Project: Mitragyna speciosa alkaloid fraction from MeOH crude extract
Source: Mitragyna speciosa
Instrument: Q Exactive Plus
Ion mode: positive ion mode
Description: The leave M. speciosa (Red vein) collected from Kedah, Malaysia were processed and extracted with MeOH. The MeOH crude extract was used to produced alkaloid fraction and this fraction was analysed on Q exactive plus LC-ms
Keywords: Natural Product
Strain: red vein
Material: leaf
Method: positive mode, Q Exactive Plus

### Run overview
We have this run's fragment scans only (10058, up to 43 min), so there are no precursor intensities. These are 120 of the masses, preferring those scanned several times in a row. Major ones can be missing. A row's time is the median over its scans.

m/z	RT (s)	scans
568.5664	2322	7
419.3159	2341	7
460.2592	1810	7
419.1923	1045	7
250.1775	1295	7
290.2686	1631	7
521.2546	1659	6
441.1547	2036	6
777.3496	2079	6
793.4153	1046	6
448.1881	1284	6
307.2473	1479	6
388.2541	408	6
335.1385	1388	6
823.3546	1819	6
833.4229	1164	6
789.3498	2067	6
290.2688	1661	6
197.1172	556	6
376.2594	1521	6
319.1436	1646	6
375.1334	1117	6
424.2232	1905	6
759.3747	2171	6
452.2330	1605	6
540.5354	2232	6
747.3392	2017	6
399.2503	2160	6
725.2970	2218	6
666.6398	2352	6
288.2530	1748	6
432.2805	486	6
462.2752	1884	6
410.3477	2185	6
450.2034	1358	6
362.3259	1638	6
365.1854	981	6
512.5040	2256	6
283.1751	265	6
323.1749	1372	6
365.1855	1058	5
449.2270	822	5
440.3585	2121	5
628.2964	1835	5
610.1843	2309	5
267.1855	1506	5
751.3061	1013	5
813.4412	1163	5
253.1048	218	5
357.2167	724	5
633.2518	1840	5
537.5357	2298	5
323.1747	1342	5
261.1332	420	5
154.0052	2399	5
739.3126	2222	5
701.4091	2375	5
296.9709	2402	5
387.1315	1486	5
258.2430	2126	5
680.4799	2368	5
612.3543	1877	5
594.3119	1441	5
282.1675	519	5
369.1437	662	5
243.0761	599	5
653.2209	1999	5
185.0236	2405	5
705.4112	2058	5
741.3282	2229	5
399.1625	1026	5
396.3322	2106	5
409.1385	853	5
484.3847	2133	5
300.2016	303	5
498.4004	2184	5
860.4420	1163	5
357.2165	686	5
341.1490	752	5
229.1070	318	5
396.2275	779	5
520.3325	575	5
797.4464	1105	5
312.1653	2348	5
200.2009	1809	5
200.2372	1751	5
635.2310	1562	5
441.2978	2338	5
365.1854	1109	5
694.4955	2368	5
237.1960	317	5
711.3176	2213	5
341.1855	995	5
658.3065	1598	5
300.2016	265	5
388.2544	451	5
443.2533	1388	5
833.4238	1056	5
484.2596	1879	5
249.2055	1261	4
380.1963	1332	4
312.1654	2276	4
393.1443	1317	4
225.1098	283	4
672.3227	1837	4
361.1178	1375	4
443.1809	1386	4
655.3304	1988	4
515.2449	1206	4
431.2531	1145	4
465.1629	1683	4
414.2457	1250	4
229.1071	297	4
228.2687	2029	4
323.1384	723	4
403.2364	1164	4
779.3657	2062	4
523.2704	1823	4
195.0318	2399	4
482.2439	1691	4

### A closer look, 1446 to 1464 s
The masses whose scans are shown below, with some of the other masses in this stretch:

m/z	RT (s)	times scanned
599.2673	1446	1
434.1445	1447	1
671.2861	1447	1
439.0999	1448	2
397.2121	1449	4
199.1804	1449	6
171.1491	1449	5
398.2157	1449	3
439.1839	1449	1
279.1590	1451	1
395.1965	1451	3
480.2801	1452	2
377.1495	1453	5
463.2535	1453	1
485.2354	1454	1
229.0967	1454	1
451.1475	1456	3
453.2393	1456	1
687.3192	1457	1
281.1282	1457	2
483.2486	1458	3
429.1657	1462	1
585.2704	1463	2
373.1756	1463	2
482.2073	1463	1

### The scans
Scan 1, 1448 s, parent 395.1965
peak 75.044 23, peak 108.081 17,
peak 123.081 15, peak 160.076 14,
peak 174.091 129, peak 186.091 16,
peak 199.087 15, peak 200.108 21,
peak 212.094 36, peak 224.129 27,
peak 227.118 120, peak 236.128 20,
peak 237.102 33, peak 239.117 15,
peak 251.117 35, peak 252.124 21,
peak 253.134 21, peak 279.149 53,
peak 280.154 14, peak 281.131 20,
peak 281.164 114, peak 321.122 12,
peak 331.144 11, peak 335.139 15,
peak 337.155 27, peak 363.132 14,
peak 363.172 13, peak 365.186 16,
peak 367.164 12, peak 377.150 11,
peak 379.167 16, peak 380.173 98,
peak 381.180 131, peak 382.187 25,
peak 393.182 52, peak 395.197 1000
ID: Ion C23H27N2O4+, likely [M+H]+ of C23H26N2O4; structure open. (p = 0.87).
Peaks:
  m/z 75.044 C3H7O2+
  m/z 108.081 C7H10N+
  m/z 123.081 C8H11O+
  m/z 160.076 C10H10NO+
  m/z 174.091 C11H12NO+
  m/z 186.091 C12H12NO+
  m/z 199.087 C12H11N2O+
  m/z 200.108 C13H14NO+
  m/z 212.094 C13H12N2O+•
  m/z 224.129 C12H18NO3+
  m/z 227.118 C14H15N2O+
  m/z 236.128 C13H18NO3+
  m/z 237.102 C15H13N2O+
  m/z 239.117 C15H15N2O+
  m/z 251.117 C16H15N2O+
  m/z 252.124 C13H18NO4+
  m/z 253.134 C16H17N2O+
  m/z 279.149 C18H19N2O+
  m/z 281.164 C18H21N2O+
  m/z 321.122 C19H17N2O3+
  m/z 331.144 C21H19N2O2+
  m/z 335.139 C20H19N2O3+
  m/z 337.155 C20H21N2O3+
  m/z 363.172 C22H23N2O3+
  m/z 365.186 C22H25N2O3+
  m/z 367.164 C21H23N2O4+
  m/z 379.167 C22H23N2O4+
  m/z 380.173 C22H24N2O4+•
  m/z 381.180 C22H25N2O4+
  m/z 382.187 C22H26N2O4+•
  m/z 395.197 precursor

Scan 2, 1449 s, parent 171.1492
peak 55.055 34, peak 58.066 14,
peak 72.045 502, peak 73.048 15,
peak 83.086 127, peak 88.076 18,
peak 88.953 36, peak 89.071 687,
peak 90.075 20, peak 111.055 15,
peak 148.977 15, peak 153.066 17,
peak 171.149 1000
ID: Ion C9H19N2O+, likely [M+H]+ of C9H18N2O; structure open. (p = 0.89).
Peaks:
  m/z 55.055 C4H7+
  m/z 72.045 C3H6NO+
  m/z 83.086 C6H11+
  m/z 89.071 C3H9N2O+
  m/z 171.149 precursor
Possible structures for C9H18N2O [M+H]+ (probability):
  3-Cyclohexyl-1,1-dimethylurea, CN(C)C(=O)NC1CCCCC1 (14%)
  not listed (86%)

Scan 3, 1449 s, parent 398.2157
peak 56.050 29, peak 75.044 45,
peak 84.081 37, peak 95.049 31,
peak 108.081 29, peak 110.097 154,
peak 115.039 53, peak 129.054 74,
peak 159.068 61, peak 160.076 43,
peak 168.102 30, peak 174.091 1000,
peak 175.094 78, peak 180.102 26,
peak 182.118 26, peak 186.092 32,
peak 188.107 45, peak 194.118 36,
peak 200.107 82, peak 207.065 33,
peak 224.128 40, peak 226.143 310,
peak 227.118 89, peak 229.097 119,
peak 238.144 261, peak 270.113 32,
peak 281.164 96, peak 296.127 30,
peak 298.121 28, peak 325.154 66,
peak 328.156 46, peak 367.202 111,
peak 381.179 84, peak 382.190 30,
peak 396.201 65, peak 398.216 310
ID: Ion C23H29N2O4+, likely [M+H]+ of C23H28N2O4; structure open. What was isolated is the M+1 isotope of that ion. (p = 0.79)

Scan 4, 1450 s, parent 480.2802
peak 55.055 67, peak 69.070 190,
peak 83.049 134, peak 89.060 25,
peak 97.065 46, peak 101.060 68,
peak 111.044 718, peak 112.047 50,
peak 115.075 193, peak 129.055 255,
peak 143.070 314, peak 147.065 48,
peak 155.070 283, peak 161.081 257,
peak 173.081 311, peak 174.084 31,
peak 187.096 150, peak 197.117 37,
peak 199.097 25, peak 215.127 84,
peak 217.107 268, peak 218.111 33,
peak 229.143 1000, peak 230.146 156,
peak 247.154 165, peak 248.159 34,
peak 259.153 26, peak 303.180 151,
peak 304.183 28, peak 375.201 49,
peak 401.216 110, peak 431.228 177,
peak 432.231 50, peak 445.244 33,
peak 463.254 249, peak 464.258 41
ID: Ion C22H42NO10+, likely [M+NH4]+ of C22H38O10; structure open. (p = 0.97). Class: Carboxylic acids and derivatives.
Peaks:
  m/z 55.055 C4H7+
  m/z 69.070 C5H9+
  m/z 83.049 C5H7O+
  m/z 97.065 C6H9O+
  m/z 101.060 C5H9O2+
  m/z 111.044 C6H7O2+
  m/z 115.075 C6H11O2+
  m/z 129.055 C6H9O3+
  m/z 143.070 C7H11O3+
  m/z 147.065 C6H11O4+
  m/z 155.070 C8H11O3+
  m/z 161.081 C7H13O4+
  m/z 173.081 C8H13O4+
  m/z 187.096 C9H15O4+
  m/z 215.127 C11H19O4+
  m/z 217.107 C10H17O5+
  m/z 229.143 C12H21O4+
  m/z 247.154 C12H23O5+
  m/z 303.180 C15H27O6+
  m/z 375.201 C18H31O8+
  m/z 401.216 C20H33O8+
  m/z 431.228 C21H35O9+
  m/z 463.254 C22H39O10+

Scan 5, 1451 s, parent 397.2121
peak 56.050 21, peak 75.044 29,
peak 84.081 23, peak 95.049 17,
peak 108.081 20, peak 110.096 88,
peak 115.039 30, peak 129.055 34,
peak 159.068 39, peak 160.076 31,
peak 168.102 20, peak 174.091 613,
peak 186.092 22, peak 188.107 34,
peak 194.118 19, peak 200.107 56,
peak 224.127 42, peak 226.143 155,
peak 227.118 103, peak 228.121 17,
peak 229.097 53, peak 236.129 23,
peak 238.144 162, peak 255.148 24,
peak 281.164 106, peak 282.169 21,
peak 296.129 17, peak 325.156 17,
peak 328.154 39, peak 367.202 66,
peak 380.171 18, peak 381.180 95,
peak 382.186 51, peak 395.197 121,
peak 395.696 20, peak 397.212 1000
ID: Ion C23H29N2O4+, likely [M+H]+ of C23H28N2O4; structure open. (p = 0.96).
Peaks:
  m/z 75.044 C3H7O2+
  m/z 110.096 C7H12N+
  m/z 115.039 C5H7O3+
  m/z 129.055 C6H9O3+
  m/z 160.076 C10H10NO+
  m/z 174.091 C11H12NO+
  m/z 188.107 C12H14NO+
  m/z 200.107 C13H14NO+
  m/z 224.127 C12H18NO3+
  m/z 226.143 C12H20NO3+
  m/z 227.118 C14H15N2O+
  m/z 229.097 C13H13N2O2+
  m/z 238.144 C13H20NO3+
  m/z 281.164 C18H21N2O+
  m/z 328.154 C19H22NO4+
  m/z 367.202 C22H27N2O3+
  m/z 381.180 C22H25N2O4+
  m/z 397.212 precursor
Possible structures for C23H28N2O4 [M+H]+ (probability):
  Paynantheine, C=CC1CN2CCc3c([nH]c4cccc(OC)c34)C2CC1C(=COC)C(=O)OC (46%)
  not listed (54%)

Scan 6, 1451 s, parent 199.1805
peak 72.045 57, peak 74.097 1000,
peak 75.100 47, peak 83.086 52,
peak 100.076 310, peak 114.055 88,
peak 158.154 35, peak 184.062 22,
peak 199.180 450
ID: Ion C11H23N2O+, likely [M+H]+ of C11H22N2O; structure open. (p = 0.94).
Peaks:
  m/z 72.045 C3H6NO+
  m/z 74.097 C4H12N+
  m/z 83.086 C6H11+
  m/z 100.076 C5H10NO+
  m/z 199.180 precursor
Possible structures for C11H22N2O [M+H]+ (probability):
  3-cyclohexyl-1,1-diethylurea, CCN(CC)C(=O)NC1CCCCC1 (20%)
  not listed (80%)

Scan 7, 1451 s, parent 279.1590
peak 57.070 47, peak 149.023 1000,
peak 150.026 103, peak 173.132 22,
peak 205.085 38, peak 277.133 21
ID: Ion C16H23O4+, likely [M+H]+ of C16H22O4; structure open. (p = 0.98).
Peaks:
  m/z 57.070 C4H9+
  m/z 149.023 C8H5O3+

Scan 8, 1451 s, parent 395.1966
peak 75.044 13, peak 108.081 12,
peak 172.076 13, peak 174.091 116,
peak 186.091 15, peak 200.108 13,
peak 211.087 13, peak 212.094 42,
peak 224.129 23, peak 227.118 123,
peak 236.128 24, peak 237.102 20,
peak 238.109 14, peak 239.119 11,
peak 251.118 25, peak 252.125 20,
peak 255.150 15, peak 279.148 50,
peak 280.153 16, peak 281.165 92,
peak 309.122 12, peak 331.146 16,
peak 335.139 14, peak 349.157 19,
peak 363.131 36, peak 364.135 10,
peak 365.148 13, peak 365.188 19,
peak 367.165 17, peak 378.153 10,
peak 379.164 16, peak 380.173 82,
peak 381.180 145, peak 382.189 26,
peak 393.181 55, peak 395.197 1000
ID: Ion C23H27N2O4+, likely [M+H]+ of C23H26N2O4; structure open. (p = 0.87).
Peaks:
  m/z 75.044 C3H7O2+
  m/z 108.081 C7H10N+
  m/z 172.076 C11H10NO+
  m/z 174.091 C11H12NO+
  m/z 186.091 C12H12NO+
  m/z 200.108 C13H14NO+
  m/z 211.087 C13H11N2O+
  m/z 212.094 C13H12N2O+•
  m/z 224.129 C12H18NO3+
  m/z 227.118 C14H15N2O+
  m/z 236.128 C13H18NO3+
  m/z 237.102 C15H13N2O+
  m/z 239.119 C15H15N2O+
  m/z 251.118 C16H15N2O+
  m/z 252.125 C16H16N2O+•
  m/z 255.150 C16H19N2O+
  m/z 279.148 C15H21NO4+•
  m/z 281.165 C18H21N2O+
  m/z 309.122 C18H17N2O3+
  m/z 331.146 C21H19N2O2+
  m/z 335.139 C20H19N2O3+
  m/z 349.157 C21H21N2O3+
  m/z 365.148 C21H21N2O4+
  m/z 365.188 C22H25N2O3+
  m/z 367.165 C21H23N2O4+
  m/z 379.164 C22H23N2O4+
  m/z 380.173 C22H24N2O4+•
  m/z 381.180 C22H25N2O4+
  m/z 382.189 C22H26N2O4+•
  m/z 395.197 precursor

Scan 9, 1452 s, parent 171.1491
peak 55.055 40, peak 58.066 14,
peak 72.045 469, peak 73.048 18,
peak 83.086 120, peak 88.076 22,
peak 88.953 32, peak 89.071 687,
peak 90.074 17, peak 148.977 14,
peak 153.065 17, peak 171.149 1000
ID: Ion C9H19N2O+, likely [M+H]+ of C9H18N2O; structure open. (p = 0.89).
Peaks:
  m/z 55.055 C4H7+
  m/z 72.045 C3H6NO+
  m/z 83.086 C6H11+
  m/z 89.071 C3H9N2O+
  m/z 171.149 precursor
Possible structures for C9H18N2O [M+H]+ (probability):
  3-Cyclohexyl-1,1-dimethylurea, CN(C)C(=O)NC1CCCCC1 (14%)
  not listed (86%)

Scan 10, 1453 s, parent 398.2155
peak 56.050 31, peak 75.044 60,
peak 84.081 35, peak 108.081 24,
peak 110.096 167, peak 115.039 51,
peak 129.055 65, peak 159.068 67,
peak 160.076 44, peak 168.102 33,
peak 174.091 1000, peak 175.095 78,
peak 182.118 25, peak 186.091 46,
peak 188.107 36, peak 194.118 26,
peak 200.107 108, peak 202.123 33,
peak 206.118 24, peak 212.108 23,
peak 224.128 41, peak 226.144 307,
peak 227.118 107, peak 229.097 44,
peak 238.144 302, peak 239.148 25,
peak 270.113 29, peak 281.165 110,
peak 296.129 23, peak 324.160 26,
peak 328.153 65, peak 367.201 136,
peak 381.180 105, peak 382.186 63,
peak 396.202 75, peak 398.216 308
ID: Ion C23H29N2O4+, likely [M+H]+ of C23H28N2O4; structure open. What was isolated is the M+1 isotope of that ion. (p = 0.84)

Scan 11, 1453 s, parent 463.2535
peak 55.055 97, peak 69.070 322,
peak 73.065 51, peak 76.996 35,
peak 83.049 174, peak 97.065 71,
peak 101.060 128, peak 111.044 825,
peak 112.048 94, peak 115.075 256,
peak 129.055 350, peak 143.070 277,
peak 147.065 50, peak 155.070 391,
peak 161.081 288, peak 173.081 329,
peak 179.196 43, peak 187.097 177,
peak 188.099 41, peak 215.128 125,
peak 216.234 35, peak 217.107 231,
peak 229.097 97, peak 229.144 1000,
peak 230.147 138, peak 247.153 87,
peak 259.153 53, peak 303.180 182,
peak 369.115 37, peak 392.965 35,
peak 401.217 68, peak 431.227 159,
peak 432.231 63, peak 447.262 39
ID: Comes out with scan 4, and the two masses fit one molecule, C22H38O10, as [M+NH4]+ there and [M+H]+ here. The ion is then C22H39O10+.
Peaks:
  m/z 55.055 C4H7+
  m/z 69.070 C5H9+
  m/z 73.065 C4H9O+
  m/z 83.049 C5H7O+
  m/z 97.065 C6H9O+
  m/z 101.060 C5H9O2+
  m/z 111.044 C6H7O2+
  m/z 115.075 C6H11O2+
  m/z 129.055 C6H9O3+
  m/z 143.070 C7H11O3+
  m/z 147.065 C6H11O4+
  m/z 155.070 C8H11O3+
  m/z 161.081 C7H13O4+
  m/z 173.081 C8H13O4+
  m/z 187.097 C9H15O4+
  m/z 215.128 C11H19O4+
  m/z 217.107 C10H17O5+
  m/z 229.144 C12H21O4+
  m/z 247.153 C12H23O5+
  m/z 259.153 C13H23O5+
  m/z 303.180 C15H27O6+
  m/z 401.217 C20H33O8+
  m/z 431.227 C21H35O9+

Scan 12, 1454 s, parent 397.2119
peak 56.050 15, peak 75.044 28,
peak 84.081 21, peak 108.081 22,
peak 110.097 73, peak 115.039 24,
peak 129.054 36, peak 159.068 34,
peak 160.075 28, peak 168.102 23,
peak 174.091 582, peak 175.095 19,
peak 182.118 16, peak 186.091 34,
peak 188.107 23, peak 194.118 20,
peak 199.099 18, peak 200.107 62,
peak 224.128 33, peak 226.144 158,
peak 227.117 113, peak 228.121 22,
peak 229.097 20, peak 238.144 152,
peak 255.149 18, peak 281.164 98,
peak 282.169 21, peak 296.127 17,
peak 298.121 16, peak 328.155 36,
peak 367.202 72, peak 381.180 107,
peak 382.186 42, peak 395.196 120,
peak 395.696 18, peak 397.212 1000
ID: Ion C23H29N2O4+, likely [M+H]+ of C23H28N2O4; structure open. (p = 0.96).
Peaks:
  m/z 75.044 C3H7O2+
  m/z 110.097 C7H12N+
  m/z 115.039 C5H7O3+
  m/z 129.054 C6H9O3+
  m/z 160.075 C10H10NO+
  m/z 174.091 C11H12NO+
  m/z 186.091 C12H12NO+
  m/z 200.107 C13H14NO+
  m/z 224.128 C12H18NO3+
  m/z 226.144 C12H20NO3+
  m/z 227.117 C14H15N2O+
  m/z 238.144 C13H20NO3+
  m/z 281.164 C18H21N2O+
  m/z 328.155 C19H22NO4+
  m/z 367.202 C22H27N2O3+
  m/z 381.180 C22H25N2O4+
  m/z 397.212 precursor
Possible structures for C23H28N2O4 [M+H]+ (probability):
  Paynantheine, C=CC1CN2CCc3c([nH]c4cccc(OC)c34)C2CC1C(=COC)C(=O)OC (46%)
  not listed (54%)

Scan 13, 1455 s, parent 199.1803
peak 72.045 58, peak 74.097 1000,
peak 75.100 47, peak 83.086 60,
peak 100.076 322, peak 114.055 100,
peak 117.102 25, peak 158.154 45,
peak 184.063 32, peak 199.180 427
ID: Ion C11H23N2O+, likely [M+H]+ of C11H22N2O; structure open. (p = 0.94).
Peaks:
  m/z 72.045 C3H6NO+
  m/z 74.097 C4H12N+
  m/z 83.086 C6H11+
  m/z 100.076 C5H10NO+
  m/z 158.154 C9H20NO+
  m/z 199.180 precursor
Possible structures for C11H22N2O [M+H]+ (probability):
  3-cyclohexyl-1,1-diethylurea, CCN(CC)C(=O)NC1CCCCC1 (20%)
  not listed (80%)

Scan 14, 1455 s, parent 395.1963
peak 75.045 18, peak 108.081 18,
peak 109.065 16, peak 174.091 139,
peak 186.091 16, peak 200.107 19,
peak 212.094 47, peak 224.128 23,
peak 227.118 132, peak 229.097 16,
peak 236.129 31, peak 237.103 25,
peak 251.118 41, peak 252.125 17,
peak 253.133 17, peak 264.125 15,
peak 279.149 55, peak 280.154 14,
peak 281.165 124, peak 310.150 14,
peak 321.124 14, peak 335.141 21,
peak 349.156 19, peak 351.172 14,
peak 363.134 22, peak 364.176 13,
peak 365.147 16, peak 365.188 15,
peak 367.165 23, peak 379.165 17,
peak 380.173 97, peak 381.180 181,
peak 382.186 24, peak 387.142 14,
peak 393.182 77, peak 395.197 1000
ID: Ion C23H27N2O4+, likely [M+H]+ of C23H26N2O4; structure open. (p = 0.86).
Peaks:
  m/z 75.045 C3H7O2+
  m/z 108.081 C7H10N+
  m/z 109.065 C7H9O+
  m/z 174.091 C11H12NO+
  m/z 186.091 C12H12NO+
  m/z 200.107 C13H14NO+
  m/z 212.094 C13H12N2O+•
  m/z 224.128 C12H18NO3+
  m/z 227.118 C14H15N2O+
  m/z 229.097 C13H13N2O2+
  m/z 236.129 C13H18NO3+
  m/z 237.103 C15H13N2O+
  m/z 251.118 C16H15N2O+
  m/z 253.133 C16H17N2O+
  m/z 264.125 C14H18NO4+
  m/z 279.149 C18H19N2O+
  m/z 281.165 C18H21N2O+
  m/z 321.124 C19H17N2O3+
  m/z 335.141 C20H19N2O3+
  m/z 349.156 C21H21N2O3+
  m/z 351.172 C21H23N2O3+
  m/z 365.188 C22H25N2O3+
  m/z 367.165 C21H23N2O4+
  m/z 379.165 C22H23N2O4+
  m/z 380.173 C22H24N2O4+•
  m/z 381.180 C22H25N2O4+
  m/z 395.197 precursor

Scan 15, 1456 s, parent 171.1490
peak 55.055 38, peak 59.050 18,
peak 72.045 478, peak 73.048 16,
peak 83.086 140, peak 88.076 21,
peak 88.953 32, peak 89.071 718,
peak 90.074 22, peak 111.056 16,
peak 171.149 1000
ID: Ion C9H19N2O+, likely [M+H]+ of C9H18N2O; structure open. (p = 0.90).
Peaks:
  m/z 55.055 C4H7+
  m/z 72.045 C3H6NO+
  m/z 83.086 C6H11+
  m/z 89.071 C3H9N2O+
  m/z 171.149 precursor
Possible structures for C9H18N2O [M+H]+ (probability):
  3-Cyclohexyl-1,1-dimethylurea, CN(C)C(=O)NC1CCCCC1 (14%)
  not listed (86%)

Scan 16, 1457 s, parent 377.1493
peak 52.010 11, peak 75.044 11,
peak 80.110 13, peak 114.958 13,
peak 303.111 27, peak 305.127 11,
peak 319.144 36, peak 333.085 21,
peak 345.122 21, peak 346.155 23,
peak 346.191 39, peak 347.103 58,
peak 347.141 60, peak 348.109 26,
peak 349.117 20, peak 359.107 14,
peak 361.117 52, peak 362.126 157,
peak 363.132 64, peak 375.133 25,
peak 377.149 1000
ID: Neutral losses: C2H4 to 349.117, CH4O to 345.122. By mass alone: 75.044 C3H7O2+.

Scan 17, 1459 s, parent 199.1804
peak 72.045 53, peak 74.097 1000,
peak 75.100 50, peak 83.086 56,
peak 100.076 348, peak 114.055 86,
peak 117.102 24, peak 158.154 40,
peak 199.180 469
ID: Ion C11H23N2O+, likely [M+H]+ of C11H22N2O; structure open. (p = 0.95). Class: Organic carbonic acids and derivatives.
Peaks:
  m/z 72.045 C3H6NO+
  m/z 74.097 C4H12N+
  m/z 83.086 C6H11+
  m/z 100.076 C5H10NO+
  m/z 199.180 precursor
Possible structures for C11H22N2O [M+H]+ (probability):
  3-cyclohexyl-1,1-diethylurea, CCN(CC)C(=O)NC1CCCCC1 (20%)
  not listed (80%)

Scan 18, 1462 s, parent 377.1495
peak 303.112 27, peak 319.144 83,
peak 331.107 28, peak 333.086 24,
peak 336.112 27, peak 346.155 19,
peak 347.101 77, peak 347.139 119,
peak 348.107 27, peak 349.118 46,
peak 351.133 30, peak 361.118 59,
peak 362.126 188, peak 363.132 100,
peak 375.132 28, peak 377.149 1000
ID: Neutral losses: C2H4 to 349.118, CH2O to 347.139, C2H6O to 331.107.

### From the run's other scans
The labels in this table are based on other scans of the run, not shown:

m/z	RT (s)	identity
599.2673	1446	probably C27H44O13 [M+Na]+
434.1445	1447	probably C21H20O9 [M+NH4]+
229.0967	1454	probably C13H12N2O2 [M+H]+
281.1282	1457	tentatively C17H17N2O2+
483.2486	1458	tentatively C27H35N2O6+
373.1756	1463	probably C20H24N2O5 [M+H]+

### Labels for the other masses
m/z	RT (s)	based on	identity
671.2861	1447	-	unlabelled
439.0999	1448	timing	probably [M+Na]+ of the molecule that gives 434.1445 (C21H20O9)
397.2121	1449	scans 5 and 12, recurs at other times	probably C23H28N2O4 [M+H]+ (perhaps background, or a peak's tail)
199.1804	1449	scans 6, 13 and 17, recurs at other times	probably C11H22N2O [M+H]+ (perhaps background, or a peak's tail)
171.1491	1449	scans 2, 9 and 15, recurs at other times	probably C9H18N2O [M+H]+ (perhaps background, or a peak's tail)
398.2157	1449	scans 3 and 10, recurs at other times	perhaps an isotope peak of C23H29N2O4+ (perhaps background, or a peak's tail)
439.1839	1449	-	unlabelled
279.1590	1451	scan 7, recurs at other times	probably C16H22O4 [M+H]+ (perhaps background, or a peak's tail)
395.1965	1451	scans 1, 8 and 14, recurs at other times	probably C23H26N2O4 [M+H]+ (perhaps background, or a peak's tail)
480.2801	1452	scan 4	probably C22H38O10 [M+NH4]+
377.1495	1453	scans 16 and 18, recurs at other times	unlabelled (perhaps background, or a peak's tail)
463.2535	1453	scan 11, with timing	probably [M+H]+ of the molecule that gives 480.2801 (C22H38O10)
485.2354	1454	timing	probably [M+Na]+ of the molecule that gives 480.2801 (C22H38O10)
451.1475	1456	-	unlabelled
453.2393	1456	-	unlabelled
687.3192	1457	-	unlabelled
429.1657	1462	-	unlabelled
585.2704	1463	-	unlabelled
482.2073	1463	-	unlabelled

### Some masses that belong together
- At 1447 s, 2 masses probably come from one molecule, C21H20O9: 434.1445 [M+NH4]+ and 439.0999 [M+Na]+.
- At 1452 s, 3 masses probably come from one molecule, C22H38O10: 480.2801 [M+NH4]+, 463.2535 [M+H]+ and 485.2354 [M+Na]+.